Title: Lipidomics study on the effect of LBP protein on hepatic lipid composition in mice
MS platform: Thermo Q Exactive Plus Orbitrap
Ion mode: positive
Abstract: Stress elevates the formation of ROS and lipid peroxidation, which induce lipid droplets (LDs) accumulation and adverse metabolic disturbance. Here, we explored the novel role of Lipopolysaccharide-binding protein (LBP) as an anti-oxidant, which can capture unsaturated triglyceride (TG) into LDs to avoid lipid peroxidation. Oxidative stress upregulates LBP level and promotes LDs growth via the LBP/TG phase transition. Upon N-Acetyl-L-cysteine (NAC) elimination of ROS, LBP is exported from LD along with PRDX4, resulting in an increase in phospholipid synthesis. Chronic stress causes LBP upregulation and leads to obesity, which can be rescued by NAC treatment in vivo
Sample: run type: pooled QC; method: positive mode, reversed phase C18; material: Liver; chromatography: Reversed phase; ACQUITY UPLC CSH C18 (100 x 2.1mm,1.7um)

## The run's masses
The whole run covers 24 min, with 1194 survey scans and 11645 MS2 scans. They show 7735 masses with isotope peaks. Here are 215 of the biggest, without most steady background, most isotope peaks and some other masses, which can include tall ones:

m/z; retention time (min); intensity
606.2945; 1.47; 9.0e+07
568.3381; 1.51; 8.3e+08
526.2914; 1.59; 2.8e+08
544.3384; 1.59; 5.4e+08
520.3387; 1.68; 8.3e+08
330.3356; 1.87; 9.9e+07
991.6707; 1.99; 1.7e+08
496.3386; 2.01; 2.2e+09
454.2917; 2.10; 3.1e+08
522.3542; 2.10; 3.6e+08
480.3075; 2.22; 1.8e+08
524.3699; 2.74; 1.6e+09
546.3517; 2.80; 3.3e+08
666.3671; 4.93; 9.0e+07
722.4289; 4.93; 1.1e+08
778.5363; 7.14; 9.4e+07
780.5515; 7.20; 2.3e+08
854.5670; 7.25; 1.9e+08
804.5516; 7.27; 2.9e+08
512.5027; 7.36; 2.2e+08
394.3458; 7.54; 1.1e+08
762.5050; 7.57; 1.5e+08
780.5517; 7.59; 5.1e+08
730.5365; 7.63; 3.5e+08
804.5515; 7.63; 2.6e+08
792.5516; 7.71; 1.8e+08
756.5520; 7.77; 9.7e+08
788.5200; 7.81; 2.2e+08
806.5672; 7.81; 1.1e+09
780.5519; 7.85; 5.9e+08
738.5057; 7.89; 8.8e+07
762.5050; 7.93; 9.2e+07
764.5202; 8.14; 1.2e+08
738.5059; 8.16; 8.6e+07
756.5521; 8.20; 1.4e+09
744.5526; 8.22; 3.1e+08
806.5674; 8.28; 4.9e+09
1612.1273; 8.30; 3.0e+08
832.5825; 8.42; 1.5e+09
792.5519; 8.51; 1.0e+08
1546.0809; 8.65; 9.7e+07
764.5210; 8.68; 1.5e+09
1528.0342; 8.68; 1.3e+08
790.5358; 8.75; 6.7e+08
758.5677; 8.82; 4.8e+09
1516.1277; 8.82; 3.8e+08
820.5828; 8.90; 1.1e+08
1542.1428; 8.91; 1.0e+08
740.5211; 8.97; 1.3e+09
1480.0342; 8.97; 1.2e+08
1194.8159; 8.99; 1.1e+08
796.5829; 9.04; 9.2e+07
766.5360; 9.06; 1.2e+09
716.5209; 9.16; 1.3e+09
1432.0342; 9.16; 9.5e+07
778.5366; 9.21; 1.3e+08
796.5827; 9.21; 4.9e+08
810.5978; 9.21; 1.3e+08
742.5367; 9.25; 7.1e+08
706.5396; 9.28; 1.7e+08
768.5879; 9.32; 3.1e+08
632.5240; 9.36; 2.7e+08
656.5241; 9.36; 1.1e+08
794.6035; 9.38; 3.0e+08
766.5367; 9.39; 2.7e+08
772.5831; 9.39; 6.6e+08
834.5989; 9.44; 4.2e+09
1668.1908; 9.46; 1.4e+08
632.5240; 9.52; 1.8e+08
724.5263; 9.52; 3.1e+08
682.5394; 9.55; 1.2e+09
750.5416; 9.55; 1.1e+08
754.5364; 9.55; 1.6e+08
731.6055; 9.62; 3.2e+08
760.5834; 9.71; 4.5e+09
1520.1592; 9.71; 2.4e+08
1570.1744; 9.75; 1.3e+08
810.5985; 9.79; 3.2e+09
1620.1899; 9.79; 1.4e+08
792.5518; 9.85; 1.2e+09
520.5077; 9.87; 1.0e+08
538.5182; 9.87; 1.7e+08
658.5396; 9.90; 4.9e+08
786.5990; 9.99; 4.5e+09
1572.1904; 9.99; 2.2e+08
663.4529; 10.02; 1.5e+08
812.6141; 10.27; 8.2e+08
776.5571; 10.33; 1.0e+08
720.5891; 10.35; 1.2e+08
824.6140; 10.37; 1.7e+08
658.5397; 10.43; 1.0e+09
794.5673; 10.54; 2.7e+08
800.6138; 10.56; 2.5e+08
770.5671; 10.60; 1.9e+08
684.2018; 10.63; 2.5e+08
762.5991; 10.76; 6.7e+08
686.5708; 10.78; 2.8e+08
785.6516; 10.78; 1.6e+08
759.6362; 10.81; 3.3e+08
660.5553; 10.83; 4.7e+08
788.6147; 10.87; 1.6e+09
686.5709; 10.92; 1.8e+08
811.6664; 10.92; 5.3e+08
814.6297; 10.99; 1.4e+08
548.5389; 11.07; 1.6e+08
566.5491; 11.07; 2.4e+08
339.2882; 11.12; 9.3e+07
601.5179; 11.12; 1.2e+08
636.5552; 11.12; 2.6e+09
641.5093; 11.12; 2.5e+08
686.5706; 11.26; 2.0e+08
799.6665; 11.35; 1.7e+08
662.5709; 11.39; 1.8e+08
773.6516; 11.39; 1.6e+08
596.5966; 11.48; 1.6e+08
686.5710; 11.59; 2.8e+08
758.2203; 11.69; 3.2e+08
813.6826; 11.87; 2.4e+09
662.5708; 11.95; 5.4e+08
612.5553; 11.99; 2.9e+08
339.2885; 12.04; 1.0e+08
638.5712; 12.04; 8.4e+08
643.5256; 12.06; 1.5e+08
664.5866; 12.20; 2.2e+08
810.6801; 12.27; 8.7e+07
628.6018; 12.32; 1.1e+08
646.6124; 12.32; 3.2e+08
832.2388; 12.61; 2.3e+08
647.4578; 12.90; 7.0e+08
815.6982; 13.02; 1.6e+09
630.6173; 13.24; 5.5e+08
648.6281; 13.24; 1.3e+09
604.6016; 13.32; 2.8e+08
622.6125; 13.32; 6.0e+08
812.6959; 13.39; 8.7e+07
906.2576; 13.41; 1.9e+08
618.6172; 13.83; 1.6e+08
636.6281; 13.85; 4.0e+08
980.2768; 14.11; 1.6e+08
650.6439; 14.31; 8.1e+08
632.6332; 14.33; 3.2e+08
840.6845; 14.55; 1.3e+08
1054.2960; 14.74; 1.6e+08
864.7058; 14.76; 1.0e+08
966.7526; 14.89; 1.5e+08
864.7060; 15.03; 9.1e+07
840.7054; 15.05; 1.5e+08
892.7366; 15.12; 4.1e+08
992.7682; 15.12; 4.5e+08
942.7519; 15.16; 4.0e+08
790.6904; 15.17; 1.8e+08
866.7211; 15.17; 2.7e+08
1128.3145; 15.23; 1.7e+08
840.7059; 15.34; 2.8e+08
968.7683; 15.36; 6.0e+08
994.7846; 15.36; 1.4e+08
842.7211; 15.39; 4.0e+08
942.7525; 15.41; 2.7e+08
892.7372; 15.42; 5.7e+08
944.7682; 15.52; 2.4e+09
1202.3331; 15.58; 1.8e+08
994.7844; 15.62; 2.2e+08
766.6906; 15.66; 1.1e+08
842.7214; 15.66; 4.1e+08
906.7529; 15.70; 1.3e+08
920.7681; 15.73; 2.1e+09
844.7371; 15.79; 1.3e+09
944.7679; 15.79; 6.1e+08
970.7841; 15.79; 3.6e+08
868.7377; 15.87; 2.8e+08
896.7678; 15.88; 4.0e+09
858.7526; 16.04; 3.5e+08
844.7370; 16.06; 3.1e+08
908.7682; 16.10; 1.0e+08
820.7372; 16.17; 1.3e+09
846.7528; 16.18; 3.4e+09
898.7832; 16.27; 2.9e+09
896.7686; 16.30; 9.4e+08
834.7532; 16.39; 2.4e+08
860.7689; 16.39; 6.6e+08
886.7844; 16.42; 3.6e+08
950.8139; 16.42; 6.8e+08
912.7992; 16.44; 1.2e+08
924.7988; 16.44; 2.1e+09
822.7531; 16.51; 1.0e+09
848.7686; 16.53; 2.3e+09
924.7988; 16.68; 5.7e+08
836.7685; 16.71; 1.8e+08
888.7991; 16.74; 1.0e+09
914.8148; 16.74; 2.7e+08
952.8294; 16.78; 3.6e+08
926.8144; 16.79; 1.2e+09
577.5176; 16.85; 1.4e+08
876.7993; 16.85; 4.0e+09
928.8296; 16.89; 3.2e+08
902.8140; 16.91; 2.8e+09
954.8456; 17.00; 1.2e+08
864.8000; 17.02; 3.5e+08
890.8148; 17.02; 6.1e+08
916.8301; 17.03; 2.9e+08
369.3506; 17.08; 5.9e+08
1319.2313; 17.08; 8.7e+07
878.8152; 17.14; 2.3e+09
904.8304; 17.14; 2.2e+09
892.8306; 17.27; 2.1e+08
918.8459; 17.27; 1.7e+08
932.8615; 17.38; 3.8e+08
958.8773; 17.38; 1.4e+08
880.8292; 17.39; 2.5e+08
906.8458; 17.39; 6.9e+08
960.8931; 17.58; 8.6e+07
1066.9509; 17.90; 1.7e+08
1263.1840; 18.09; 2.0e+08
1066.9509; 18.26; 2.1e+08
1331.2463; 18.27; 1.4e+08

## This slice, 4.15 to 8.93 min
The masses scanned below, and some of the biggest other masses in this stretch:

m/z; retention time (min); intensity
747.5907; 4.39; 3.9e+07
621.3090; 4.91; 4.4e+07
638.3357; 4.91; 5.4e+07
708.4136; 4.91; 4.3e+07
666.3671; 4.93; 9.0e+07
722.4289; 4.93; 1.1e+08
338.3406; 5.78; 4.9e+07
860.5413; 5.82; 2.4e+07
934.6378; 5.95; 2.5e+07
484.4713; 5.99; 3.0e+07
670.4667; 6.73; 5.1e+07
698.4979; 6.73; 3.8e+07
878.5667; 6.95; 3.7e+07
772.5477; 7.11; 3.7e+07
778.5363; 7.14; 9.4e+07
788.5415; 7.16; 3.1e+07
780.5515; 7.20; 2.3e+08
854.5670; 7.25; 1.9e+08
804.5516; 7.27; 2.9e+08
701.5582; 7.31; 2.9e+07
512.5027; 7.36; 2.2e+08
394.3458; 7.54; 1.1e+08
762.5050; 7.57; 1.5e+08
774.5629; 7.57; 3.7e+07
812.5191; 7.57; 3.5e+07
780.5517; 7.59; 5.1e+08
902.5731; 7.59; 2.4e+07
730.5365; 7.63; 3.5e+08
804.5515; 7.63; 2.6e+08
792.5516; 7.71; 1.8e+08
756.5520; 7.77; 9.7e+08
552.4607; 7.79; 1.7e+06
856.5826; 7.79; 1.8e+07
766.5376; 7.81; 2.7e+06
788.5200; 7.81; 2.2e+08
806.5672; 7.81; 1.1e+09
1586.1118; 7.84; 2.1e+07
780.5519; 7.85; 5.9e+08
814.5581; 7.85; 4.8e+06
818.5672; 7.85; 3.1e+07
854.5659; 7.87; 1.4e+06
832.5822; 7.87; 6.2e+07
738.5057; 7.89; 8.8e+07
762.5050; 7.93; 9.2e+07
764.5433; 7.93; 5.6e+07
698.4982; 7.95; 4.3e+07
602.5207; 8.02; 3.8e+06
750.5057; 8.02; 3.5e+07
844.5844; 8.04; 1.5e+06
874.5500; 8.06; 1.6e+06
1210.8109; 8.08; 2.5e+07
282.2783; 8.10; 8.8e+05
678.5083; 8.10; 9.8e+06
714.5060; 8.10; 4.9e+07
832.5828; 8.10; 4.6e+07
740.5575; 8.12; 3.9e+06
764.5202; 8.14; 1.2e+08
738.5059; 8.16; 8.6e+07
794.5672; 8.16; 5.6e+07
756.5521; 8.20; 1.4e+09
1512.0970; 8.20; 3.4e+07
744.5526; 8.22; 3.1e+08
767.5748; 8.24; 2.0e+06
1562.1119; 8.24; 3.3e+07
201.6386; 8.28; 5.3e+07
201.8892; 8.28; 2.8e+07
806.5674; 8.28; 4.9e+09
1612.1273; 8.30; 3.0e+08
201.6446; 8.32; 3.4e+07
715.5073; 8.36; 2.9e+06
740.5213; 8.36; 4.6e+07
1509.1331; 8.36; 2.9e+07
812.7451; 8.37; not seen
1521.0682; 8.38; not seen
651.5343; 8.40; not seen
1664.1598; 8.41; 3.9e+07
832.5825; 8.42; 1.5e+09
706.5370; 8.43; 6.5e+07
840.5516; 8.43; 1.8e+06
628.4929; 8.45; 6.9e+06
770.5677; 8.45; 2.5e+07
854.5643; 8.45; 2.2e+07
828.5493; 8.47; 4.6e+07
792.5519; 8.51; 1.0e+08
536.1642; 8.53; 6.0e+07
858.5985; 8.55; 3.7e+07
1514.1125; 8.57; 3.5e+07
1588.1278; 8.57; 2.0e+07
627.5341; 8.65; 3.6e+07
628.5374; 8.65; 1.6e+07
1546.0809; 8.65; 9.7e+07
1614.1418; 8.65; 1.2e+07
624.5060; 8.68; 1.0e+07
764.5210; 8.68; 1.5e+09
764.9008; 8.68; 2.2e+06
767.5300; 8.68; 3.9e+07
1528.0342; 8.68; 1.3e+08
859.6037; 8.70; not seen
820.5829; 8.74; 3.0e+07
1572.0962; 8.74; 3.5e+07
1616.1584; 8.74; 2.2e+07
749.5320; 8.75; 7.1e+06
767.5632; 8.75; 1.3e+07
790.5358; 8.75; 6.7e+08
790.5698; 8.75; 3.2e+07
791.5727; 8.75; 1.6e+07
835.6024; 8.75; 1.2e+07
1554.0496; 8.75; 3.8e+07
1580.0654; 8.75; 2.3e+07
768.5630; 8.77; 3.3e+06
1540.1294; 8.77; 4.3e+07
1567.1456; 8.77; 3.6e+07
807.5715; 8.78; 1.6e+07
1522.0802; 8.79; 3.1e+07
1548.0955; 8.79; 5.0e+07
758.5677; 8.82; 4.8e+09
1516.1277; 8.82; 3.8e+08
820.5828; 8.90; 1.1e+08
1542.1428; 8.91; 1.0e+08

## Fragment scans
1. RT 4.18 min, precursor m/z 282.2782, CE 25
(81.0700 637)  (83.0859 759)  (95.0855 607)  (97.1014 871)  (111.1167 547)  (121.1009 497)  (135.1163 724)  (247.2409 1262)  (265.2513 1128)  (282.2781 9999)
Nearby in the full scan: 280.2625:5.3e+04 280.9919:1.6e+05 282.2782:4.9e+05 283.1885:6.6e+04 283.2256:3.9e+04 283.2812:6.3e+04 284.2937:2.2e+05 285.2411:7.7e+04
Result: Neutral losses: H2O + NH3 to 247.2409. Ion formula C18H36NO+; adduct and structure open. Confidence 0.98.

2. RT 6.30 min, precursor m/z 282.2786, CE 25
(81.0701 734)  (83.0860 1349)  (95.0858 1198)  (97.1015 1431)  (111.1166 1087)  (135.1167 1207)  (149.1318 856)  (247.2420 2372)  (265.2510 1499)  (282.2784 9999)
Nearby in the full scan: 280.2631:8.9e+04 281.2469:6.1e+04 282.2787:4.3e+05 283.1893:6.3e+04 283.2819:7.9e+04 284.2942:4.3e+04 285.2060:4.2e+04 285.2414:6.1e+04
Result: Neutral losses: H2O + NH3 to 247.2420. Fragments: 247.2420 C18H31+, 135.1167 C10H15+, 111.1166 C8H15+, 97.1015 C7H13+, 95.0858 C7H11+, 83.0860 C6H11+. Ion formula C18H36NO+; adduct and structure open. Confidence 1.00. Likely class: Fatty Acyls.

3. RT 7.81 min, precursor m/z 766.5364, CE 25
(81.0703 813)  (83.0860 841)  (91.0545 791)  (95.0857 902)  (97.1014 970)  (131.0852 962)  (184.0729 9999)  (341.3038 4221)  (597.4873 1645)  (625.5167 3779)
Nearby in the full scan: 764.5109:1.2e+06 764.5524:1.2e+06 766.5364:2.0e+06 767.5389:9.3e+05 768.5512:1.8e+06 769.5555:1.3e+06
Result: Peaks explained: 184.0729 C5H15NO4P+, 97.1014 C7H13+. Ion formula C43H77NO8P+; adduct and structure open. Confidence 1.00. Likely class: Glycerophospholipids.

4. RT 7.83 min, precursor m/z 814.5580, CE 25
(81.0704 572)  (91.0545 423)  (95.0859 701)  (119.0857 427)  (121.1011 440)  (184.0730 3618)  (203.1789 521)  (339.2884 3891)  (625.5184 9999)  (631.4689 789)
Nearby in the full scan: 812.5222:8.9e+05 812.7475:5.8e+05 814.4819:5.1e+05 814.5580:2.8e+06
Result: Peaks explained: 631.4689 C35H68O7P+, 339.2884 C21H39O3+, 184.0730 C5H15NO4P+, 95.0859 C7H11+. Ion formula C44H81NO10P+; adduct and structure open. Confidence 0.94. Likely class: Glycerophospholipids.

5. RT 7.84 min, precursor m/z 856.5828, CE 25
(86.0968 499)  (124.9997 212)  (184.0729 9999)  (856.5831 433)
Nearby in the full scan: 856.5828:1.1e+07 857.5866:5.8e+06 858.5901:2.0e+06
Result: Assigned product ions: 184.0729 C5H15NO4P+, 86.0968 C5H12N+. [M+H]+ of PC 42:9, C50H82NO8P. Confidence 0.97.

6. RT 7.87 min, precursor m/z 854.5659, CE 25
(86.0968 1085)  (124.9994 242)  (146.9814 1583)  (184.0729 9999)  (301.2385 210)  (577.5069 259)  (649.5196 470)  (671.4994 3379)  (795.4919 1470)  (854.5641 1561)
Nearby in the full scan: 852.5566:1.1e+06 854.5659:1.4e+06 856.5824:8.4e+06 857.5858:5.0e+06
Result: Assigned product ions: 795.4919 C45H73NaO8P+, 146.9814 C2H5NaO4P+, 86.0968 C5H12N+. Ion formula C48H82NNaO8P+; adduct and structure open. Confidence 0.97. Likely class: Glycerophospholipids.

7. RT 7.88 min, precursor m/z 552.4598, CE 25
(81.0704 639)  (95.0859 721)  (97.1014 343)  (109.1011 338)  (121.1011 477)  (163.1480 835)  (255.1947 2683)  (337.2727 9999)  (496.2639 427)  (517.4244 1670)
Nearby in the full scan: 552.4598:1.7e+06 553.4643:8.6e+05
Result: DG 12:1_18:2, C33H58O5, [M+NH4]+; diacylglycerol by its class-specific fragments.

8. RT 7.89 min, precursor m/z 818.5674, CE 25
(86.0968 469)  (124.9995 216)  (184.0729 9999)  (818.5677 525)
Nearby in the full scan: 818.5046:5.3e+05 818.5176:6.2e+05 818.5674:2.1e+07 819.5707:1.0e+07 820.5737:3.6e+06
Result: Assigned ions: 184.0729 C5H15NO4P+, 86.0968 C5H12N+. Ion C47H81NO8P+, likely [M+H]+ of C47H80NO8P; structure open. Confidence 0.94. Likely class: Glycerophospholipids.

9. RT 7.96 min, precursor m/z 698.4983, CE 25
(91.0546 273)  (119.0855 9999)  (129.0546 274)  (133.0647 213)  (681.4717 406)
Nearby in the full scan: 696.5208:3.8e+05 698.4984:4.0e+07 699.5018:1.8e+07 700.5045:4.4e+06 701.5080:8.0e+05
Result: Tentative composition C42H68NO7+. Confidence 0.72.

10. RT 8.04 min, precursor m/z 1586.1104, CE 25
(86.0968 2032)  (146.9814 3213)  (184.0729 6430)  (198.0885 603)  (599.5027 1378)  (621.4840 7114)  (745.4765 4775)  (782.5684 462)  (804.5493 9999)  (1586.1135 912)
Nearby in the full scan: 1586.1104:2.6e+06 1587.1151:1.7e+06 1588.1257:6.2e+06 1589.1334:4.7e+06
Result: Tentative composition C88H160N2NaO16P2+. This ion alone may not settle the call. Much of the strong signal is not assigned to this ion.

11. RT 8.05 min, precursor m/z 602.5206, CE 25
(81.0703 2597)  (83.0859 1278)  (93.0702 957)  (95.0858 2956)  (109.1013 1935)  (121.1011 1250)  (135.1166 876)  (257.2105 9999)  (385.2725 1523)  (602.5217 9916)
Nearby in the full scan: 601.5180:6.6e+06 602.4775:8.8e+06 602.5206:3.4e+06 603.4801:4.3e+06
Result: Low-mass fragments fit 121.1011 C9H13+, 109.1013 C8H13+, 95.0858 C7H11+, 83.0859 C6H11+, 81.0703 C6H9+. The spectrum may be mixed.

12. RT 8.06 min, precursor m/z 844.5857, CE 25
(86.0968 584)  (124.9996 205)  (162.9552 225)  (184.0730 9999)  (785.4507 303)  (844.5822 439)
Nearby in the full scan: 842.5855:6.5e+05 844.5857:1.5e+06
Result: Tentative composition C49H83NO8P+. Confidence 0.83. Likely class: Glycerophospholipids.

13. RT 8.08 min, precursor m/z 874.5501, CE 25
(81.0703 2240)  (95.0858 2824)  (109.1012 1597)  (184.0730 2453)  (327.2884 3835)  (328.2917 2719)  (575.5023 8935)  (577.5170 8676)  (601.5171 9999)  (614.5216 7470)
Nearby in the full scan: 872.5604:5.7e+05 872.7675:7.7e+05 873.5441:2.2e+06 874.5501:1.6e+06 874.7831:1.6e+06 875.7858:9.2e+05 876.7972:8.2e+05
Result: Ion formula C46H82O13P+; adduct and structure open. Confidence 0.92. Likely class: Glycerophospholipids. What was isolated is the M+1 isotope of that ion.

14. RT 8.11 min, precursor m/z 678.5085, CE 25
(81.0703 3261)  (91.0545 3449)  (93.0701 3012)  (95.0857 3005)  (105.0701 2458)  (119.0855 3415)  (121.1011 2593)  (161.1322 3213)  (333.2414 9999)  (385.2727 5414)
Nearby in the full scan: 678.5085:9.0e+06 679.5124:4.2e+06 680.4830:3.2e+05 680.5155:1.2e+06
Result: Fragment formulas: 385.2727 C25H37O3+, 161.1322 C12H17+, 119.0855 C9H11+, 93.0701 C7H9+, 91.0545 C7H7+, 81.0703 C6H9+. Ion formula C43H68NO5+; adduct and structure open. Confidence 0.98. Likely class: Glycerolipids.

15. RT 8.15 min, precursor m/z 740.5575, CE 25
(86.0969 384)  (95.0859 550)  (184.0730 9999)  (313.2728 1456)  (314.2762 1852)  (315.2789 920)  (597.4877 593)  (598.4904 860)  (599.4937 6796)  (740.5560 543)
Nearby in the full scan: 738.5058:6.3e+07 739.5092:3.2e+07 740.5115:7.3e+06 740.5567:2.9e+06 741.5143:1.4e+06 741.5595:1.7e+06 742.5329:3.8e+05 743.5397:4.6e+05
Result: Assigned product ions: 184.0730 C5H15NO4P+, 95.0859 C7H11+. Likely the lipid PC O-34:4 (C42H78NO7P, [M+H]+). Confidence 0.82. The spectrum may be mixed.

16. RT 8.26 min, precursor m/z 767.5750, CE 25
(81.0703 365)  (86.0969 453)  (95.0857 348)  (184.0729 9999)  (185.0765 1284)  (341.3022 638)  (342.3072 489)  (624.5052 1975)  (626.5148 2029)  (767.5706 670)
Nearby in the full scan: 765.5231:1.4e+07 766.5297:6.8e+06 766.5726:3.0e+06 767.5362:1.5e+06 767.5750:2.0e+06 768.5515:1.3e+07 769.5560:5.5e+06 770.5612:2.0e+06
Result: Ion formula C44H81NO7P+; adduct and structure open. Confidence 0.95. Likely class: Glycerophospholipids. What was isolated is the M+1 isotope of that ion.

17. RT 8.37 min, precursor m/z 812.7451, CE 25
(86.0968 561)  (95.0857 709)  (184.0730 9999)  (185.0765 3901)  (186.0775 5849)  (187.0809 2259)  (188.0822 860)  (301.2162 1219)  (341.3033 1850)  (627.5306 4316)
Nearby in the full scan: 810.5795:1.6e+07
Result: Low-mass fragments fit 95.0857 C7H11+, 86.0968 C5H12N+.

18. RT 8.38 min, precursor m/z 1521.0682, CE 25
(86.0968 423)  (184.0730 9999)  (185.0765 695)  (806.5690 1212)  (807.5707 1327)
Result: Tentative composition C84H152N3O16P2+.

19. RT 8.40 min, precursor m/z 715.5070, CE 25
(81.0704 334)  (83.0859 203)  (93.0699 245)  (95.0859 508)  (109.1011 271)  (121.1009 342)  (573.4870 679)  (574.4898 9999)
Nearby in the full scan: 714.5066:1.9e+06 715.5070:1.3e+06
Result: Neutral losses: C2H8NO4P to 574.4898. Tentative composition C39H73NO8P+. Confidence 0.87. Likely class: Glycerophospholipids. What was isolated is the M+1 isotope of that ion.

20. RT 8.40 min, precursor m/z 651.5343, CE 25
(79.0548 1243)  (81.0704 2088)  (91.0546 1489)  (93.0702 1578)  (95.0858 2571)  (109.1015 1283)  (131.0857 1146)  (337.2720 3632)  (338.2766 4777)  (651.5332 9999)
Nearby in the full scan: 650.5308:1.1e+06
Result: Low-mass fragments fit 109.1015 C8H13+, 95.0858 C7H11+, 93.0702 C7H9+, 91.0546 C7H7+, 81.0704 C6H9+.

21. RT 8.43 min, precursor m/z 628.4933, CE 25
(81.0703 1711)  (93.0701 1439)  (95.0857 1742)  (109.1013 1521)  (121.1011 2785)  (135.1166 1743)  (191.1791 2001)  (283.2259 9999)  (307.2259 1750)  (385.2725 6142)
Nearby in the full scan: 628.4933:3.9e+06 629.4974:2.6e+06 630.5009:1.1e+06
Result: Ion formula C39H66NO5+; adduct and structure open.

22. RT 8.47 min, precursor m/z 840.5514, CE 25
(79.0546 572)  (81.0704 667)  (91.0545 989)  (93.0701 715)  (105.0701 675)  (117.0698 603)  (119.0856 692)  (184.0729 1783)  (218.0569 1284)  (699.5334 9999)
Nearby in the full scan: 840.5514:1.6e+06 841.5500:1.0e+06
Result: Neutral losses: C2H8NO4P to 699.5334. Ion formula C49H79NO8P+; adduct and structure open.

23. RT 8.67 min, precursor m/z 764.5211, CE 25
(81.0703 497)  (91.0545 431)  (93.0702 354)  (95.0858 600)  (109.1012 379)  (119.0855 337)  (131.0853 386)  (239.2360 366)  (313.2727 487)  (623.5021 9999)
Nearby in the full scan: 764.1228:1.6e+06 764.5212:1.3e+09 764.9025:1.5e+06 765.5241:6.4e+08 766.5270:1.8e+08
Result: Peaks explained: 95.0858 C7H11+, 81.0703 C6H9+. [M+H]+ of PE 38:6, C43H74NO8P (rule-based lipid annotation). Sum composition; the individual chains are not resolved.

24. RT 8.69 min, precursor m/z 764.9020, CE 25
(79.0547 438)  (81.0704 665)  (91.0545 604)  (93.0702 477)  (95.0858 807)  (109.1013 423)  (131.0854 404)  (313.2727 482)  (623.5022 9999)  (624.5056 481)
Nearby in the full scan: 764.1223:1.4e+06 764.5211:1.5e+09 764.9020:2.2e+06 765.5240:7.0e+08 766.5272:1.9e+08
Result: Low-mass fragments fit 95.0858 C7H11+, 91.0545 C7H7+, 81.0704 C6H9+. The spectrum may be mixed.

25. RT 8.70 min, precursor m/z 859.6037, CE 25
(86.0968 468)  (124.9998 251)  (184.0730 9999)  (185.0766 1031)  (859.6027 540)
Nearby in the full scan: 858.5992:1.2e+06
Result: Tentatively the lipid PC 42:8 (C50H84NO8P, [M+H]+). What was isolated is the M+1 isotope of that ion. Confidence 0.66.

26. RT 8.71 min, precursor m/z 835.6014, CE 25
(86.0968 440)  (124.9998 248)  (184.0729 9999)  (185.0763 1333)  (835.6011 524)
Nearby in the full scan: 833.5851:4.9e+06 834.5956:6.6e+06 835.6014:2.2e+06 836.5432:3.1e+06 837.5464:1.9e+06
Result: [M+H]+ of PC 40:6, C48H84NO8P. What was isolated is the M+1 isotope of that ion. Confidence 0.90.

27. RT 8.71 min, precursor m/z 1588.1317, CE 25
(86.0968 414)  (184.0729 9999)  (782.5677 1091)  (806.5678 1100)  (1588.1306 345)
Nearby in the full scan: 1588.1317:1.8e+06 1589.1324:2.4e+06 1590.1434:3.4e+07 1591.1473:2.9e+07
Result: Tentative composition C90H161N2O16P2+.

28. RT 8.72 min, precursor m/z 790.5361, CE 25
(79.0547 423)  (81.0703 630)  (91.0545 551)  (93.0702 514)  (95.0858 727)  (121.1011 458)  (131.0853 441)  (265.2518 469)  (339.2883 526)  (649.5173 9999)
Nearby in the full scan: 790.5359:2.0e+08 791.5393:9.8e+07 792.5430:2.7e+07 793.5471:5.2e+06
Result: Lipid: PE 40:7 (C45H76NO8P, [M+H]+). Sum composition; the individual chains are not resolved.

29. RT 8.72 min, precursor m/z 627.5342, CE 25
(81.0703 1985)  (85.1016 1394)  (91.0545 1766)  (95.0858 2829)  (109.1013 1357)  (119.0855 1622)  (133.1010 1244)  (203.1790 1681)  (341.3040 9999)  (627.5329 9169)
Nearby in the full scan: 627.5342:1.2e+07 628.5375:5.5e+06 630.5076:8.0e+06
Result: Tentative composition C41H71O4+. Confidence 0.51.

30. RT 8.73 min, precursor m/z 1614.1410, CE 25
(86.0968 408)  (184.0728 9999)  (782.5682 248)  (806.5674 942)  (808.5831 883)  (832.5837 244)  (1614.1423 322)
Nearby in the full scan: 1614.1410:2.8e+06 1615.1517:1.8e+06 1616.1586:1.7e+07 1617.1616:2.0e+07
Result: Tentative composition C90H164N2NaO16P2+.

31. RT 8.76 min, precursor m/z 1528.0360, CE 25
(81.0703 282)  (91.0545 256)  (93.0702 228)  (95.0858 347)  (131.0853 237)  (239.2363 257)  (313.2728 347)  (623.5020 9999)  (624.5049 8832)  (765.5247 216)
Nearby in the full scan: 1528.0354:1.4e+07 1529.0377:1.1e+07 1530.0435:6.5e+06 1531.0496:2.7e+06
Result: Comes out with scan 23, and together they fit one molecule, C43H74NO8P, as [M+H]+ there and [2M+H]+ here. So this ion is probably C86H149N2O16P2+.

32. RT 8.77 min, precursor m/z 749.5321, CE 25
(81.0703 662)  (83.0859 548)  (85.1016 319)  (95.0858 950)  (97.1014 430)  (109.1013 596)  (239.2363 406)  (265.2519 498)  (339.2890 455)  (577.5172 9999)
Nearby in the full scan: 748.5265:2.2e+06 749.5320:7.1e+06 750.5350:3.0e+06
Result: Ion formula C40H78O10P+; adduct and structure open.

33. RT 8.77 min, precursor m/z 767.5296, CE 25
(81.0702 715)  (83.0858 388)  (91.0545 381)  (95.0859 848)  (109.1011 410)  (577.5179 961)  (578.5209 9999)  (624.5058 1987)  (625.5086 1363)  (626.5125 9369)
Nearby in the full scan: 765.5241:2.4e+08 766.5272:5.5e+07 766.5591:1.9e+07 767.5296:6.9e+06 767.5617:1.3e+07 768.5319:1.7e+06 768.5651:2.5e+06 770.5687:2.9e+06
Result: Neutral losses: C2H8NO4P to 626.5125. Low-mass fragments fit 95.0859 C7H11+, 81.0702 C6H9+. The spectrum may be mixed.

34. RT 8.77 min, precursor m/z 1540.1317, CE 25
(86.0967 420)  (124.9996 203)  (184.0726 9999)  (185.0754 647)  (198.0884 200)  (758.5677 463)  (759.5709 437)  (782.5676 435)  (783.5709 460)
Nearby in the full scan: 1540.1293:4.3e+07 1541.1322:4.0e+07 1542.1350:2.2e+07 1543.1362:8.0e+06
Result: Tentative composition C86H161N2O16P2+.

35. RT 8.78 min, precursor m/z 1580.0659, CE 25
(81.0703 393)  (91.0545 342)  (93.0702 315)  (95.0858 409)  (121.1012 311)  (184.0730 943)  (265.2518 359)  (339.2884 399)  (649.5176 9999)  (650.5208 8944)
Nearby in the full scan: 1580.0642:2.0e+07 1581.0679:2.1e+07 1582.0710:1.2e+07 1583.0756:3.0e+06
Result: Comes out with scan 28, and together they fit one molecule, C45H76NO8P, as [M+H]+ there and [2M+H]+ here. So this ion is probably C90H153N2O16P2+.

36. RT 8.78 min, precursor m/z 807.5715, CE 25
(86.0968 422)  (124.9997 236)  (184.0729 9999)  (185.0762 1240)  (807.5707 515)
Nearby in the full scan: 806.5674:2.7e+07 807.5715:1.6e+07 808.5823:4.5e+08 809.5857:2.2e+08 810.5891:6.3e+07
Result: Likely the lipid PC 38:6 (C46H80NO8P, [M+H]+). What was isolated is the M+1 isotope of that ion. Confidence 0.88.

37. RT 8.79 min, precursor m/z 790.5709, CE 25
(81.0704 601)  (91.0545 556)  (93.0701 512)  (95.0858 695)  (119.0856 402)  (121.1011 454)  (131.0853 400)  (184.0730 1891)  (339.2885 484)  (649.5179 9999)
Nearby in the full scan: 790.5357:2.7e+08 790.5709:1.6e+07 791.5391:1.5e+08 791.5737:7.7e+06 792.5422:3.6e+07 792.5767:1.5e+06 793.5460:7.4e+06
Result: Likely the lipid PC O-38:7 (C46H80NO7P, [M+H]+). A better scan would help confirm this. Confidence 0.85. The spectrum may be mixed.

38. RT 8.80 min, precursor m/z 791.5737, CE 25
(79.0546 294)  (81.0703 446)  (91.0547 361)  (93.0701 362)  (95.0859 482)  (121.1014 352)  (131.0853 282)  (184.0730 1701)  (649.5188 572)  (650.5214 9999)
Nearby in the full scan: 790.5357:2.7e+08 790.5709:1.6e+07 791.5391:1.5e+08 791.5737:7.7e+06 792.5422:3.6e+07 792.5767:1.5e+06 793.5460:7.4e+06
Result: Likely the lipid PC O-38:7 (C46H80NO7P, [M+H]+). What was isolated is the M+1 isotope of that ion. Confidence 0.72. The spectrum may be mixed.

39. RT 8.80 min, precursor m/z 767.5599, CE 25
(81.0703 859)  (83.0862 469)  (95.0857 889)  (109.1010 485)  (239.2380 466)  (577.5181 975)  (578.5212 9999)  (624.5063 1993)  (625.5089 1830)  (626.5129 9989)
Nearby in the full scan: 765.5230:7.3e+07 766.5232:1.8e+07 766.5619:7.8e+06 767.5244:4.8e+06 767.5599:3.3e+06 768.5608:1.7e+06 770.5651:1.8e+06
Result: Low-mass fragments fit 95.0857 C7H11+, 81.0703 C6H9+. The spectrum may be mixed.

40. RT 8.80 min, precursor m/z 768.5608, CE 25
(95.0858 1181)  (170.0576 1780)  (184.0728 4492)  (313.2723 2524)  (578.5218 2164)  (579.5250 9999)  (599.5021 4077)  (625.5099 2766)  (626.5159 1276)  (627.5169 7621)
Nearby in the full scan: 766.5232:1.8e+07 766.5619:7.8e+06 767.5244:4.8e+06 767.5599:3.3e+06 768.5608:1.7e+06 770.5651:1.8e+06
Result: Low-mass fragments fit 95.0858 C7H11+.

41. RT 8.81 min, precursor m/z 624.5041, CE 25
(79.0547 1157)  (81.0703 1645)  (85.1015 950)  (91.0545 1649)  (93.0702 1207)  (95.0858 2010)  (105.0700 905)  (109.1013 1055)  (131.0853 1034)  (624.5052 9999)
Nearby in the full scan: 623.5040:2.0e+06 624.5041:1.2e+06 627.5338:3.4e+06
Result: Tentative composition C41H67O4+.

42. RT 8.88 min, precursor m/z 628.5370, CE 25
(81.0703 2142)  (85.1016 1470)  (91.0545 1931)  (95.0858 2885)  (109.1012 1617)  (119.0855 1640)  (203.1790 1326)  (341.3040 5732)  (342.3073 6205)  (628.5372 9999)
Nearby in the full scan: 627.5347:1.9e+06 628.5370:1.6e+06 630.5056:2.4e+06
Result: Ion formula C41H71O4+; adduct and structure open. Confidence 0.91. Likely class: Glycerolipids. What was isolated is the M+1 isotope of that ion.

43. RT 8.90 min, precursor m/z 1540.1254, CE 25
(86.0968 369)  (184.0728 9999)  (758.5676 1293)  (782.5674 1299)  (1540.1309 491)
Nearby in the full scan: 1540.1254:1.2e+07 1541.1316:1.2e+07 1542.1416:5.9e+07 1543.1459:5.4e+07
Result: Tentative composition C86H161N2O16P2+.

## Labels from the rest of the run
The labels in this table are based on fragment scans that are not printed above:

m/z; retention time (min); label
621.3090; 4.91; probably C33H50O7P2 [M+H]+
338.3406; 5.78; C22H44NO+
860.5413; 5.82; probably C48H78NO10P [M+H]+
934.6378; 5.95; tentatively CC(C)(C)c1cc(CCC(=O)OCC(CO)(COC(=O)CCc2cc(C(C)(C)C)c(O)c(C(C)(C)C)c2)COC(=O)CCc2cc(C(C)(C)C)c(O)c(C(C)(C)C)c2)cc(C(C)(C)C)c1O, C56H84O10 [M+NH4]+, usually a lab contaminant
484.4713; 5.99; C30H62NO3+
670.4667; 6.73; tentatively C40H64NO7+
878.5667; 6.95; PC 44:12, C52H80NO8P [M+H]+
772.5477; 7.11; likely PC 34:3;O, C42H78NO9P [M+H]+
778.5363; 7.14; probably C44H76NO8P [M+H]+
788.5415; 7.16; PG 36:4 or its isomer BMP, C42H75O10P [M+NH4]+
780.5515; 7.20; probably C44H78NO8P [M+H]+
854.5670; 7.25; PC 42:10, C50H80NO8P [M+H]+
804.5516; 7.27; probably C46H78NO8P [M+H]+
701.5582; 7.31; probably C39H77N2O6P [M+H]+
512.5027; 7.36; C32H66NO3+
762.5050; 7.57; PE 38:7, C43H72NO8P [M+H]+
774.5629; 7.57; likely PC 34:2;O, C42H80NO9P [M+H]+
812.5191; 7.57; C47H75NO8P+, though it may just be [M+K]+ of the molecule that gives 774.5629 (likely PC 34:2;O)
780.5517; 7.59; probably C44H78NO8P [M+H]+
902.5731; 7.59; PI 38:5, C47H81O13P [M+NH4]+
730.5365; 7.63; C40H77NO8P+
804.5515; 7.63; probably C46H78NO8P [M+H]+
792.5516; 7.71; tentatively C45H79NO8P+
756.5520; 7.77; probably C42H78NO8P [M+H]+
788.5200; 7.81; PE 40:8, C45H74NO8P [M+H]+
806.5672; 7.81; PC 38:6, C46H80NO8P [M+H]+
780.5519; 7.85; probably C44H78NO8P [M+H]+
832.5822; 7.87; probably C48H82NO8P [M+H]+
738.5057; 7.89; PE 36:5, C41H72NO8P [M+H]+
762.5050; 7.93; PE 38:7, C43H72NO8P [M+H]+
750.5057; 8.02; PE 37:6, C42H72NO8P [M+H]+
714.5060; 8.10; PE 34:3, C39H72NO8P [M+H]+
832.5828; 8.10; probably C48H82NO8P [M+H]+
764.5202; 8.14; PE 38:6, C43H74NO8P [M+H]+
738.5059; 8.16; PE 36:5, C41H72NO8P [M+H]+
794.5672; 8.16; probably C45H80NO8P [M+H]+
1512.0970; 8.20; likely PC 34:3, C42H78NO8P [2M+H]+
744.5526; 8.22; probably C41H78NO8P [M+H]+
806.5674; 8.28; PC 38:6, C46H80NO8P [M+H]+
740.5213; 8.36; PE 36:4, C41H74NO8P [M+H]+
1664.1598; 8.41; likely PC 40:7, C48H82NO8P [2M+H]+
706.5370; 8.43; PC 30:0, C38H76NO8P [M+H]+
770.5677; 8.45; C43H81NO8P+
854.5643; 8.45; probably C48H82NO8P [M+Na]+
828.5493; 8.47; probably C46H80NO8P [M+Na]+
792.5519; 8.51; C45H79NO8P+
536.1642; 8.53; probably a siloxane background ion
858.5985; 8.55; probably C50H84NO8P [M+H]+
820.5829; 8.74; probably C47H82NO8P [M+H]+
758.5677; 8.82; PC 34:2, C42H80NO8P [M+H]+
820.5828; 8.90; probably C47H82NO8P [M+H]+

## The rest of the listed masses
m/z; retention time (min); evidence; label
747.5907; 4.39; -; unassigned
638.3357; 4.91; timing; probably [M+NH4]+ of the molecule that gives 621.3090 (C33H50O7P2)
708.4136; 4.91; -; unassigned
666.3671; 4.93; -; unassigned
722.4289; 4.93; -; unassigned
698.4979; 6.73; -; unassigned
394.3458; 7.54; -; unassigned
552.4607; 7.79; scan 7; DG 12:1_18:2, C33H58O5 [M+NH4]+
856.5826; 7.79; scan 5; PC 42:9, C50H82NO8P [M+H]+
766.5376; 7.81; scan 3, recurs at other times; C43H77NO8P+ (perhaps background, or a peak's tail)
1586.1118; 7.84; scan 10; tentatively C88H160N2NaO16P2+ (the spectrum may be mixed)
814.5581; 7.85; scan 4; C44H81NO10P+
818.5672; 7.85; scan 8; probably C47H80NO8P [M+H]+
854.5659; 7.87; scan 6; C48H82NNaO8P+
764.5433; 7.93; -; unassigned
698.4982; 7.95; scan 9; tentatively C42H68NO7+
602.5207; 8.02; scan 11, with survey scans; probably an isotope peak of 601.5184
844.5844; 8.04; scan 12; tentatively C49H83NO8P+
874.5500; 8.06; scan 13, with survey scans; probably an isotope peak of 873.5453
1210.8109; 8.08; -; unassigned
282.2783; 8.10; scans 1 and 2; C18H36NO+
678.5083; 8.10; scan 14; C43H68NO5+
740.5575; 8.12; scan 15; likely PC O-34:4, C42H78NO7P [M+H]+ (the spectrum may be mixed)
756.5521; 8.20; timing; probably [M+H]+ of the molecule that gives 1512.0970 (likely PC 34:3)
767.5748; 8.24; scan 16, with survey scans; probably an isotope peak of 766.5720
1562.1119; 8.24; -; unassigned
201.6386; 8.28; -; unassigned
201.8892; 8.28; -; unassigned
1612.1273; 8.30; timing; probably [2M+H]+ of the molecule that gives 806.5674 (PC 38:6)
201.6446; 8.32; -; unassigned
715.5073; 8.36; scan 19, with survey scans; probably an isotope peak of 714.5046
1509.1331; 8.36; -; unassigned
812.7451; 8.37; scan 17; unassigned
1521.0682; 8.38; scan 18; tentatively C84H152N3O16P2+ (not in the survey scan, so doubtful)
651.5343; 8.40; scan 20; unassigned
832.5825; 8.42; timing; probably [M+H]+ of the molecule that gives 1664.1598 (likely PC 40:7)
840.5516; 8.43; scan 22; probably C49H79NO8P+
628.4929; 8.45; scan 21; probably C39H66NO5+
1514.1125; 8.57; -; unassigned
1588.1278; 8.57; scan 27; tentatively C90H161N2O16P2+
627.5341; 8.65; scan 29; tentatively C41H71O4+
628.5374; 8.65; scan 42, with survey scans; probably an isotope peak of 627.5341
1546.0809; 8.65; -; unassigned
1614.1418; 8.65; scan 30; tentatively C90H164N2NaO16P2+
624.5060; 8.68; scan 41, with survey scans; probably an isotope peak of 623.5028
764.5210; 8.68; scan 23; PE 38:6, C43H74NO8P [M+H]+
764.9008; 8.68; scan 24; unassigned
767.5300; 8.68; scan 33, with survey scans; probably an isotope peak of 764.5210
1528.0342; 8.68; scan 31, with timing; probably [2M+H]+ of the molecule that gives 764.5210 (PE 38:6)
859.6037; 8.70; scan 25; perhaps an isotope peak of C50H85NO8P+ (not in the survey scan, so doubtful)
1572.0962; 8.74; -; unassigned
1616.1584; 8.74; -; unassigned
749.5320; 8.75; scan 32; probably C40H78O10P+
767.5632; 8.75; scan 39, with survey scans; probably an isotope peak of 766.5591
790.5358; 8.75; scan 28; PE 40:7, C45H76NO8P [M+H]+
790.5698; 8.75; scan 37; likely PC O-38:7, C46H80NO7P [M+H]+ (the spectrum may be mixed)
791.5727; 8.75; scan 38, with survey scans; probably an isotope peak of 790.5698
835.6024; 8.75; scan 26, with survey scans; probably an isotope peak of 834.5976
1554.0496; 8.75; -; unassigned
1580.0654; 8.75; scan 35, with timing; probably [2M+H]+ of the molecule that gives 790.5358 (PE 40:7)
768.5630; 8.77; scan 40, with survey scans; probably an isotope peak of 766.5591
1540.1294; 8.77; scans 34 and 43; tentatively C86H161N2O16P2+
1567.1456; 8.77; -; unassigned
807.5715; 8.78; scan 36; perhaps an isotope peak of C46H81NO8P+
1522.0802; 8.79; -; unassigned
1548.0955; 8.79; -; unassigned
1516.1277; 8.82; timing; probably [2M+H]+ of the molecule that gives 758.5677 (PC 34:2)
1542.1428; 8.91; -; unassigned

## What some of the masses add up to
- At 4.91 min, 2 masses probably come from one molecule, C33H50O7P2: 621.3090 [M+H]+ and 638.3357 [M+NH4]+.
- At 8.20 min, 2 masses probably come from one molecule, likely PC 34:3 (C42H78NO8P): 1512.0970 [2M+H]+ and 756.5521 [M+H]+.
- At 8.28 min, 2 masses probably come from one molecule, PC 38:6 (C46H80NO8P): 806.5674 [M+H]+ and 1612.1273 [2M+H]+.
- At 8.41 min, 2 masses probably come from one molecule, likely PC 40:7 (C48H82NO8P): 1664.1598 [2M+H]+ and 832.5825 [M+H]+.
- At 8.68 min, 2 masses probably come from one molecule, PE 38:6 (C43H74NO8P): 764.5210 [M+H]+ and 1528.0342 [2M+H]+.
- At 8.75 min, 2 masses probably come from one molecule, PE 40:7 (C45H76NO8P): 790.5358 [M+H]+ and 1580.0654 [2M+H]+.
- At 8.82 min, 2 masses probably come from one molecule, PC 34:2 (C42H80NO8P): 758.5677 [M+H]+ and 1516.1277 [2M+H]+.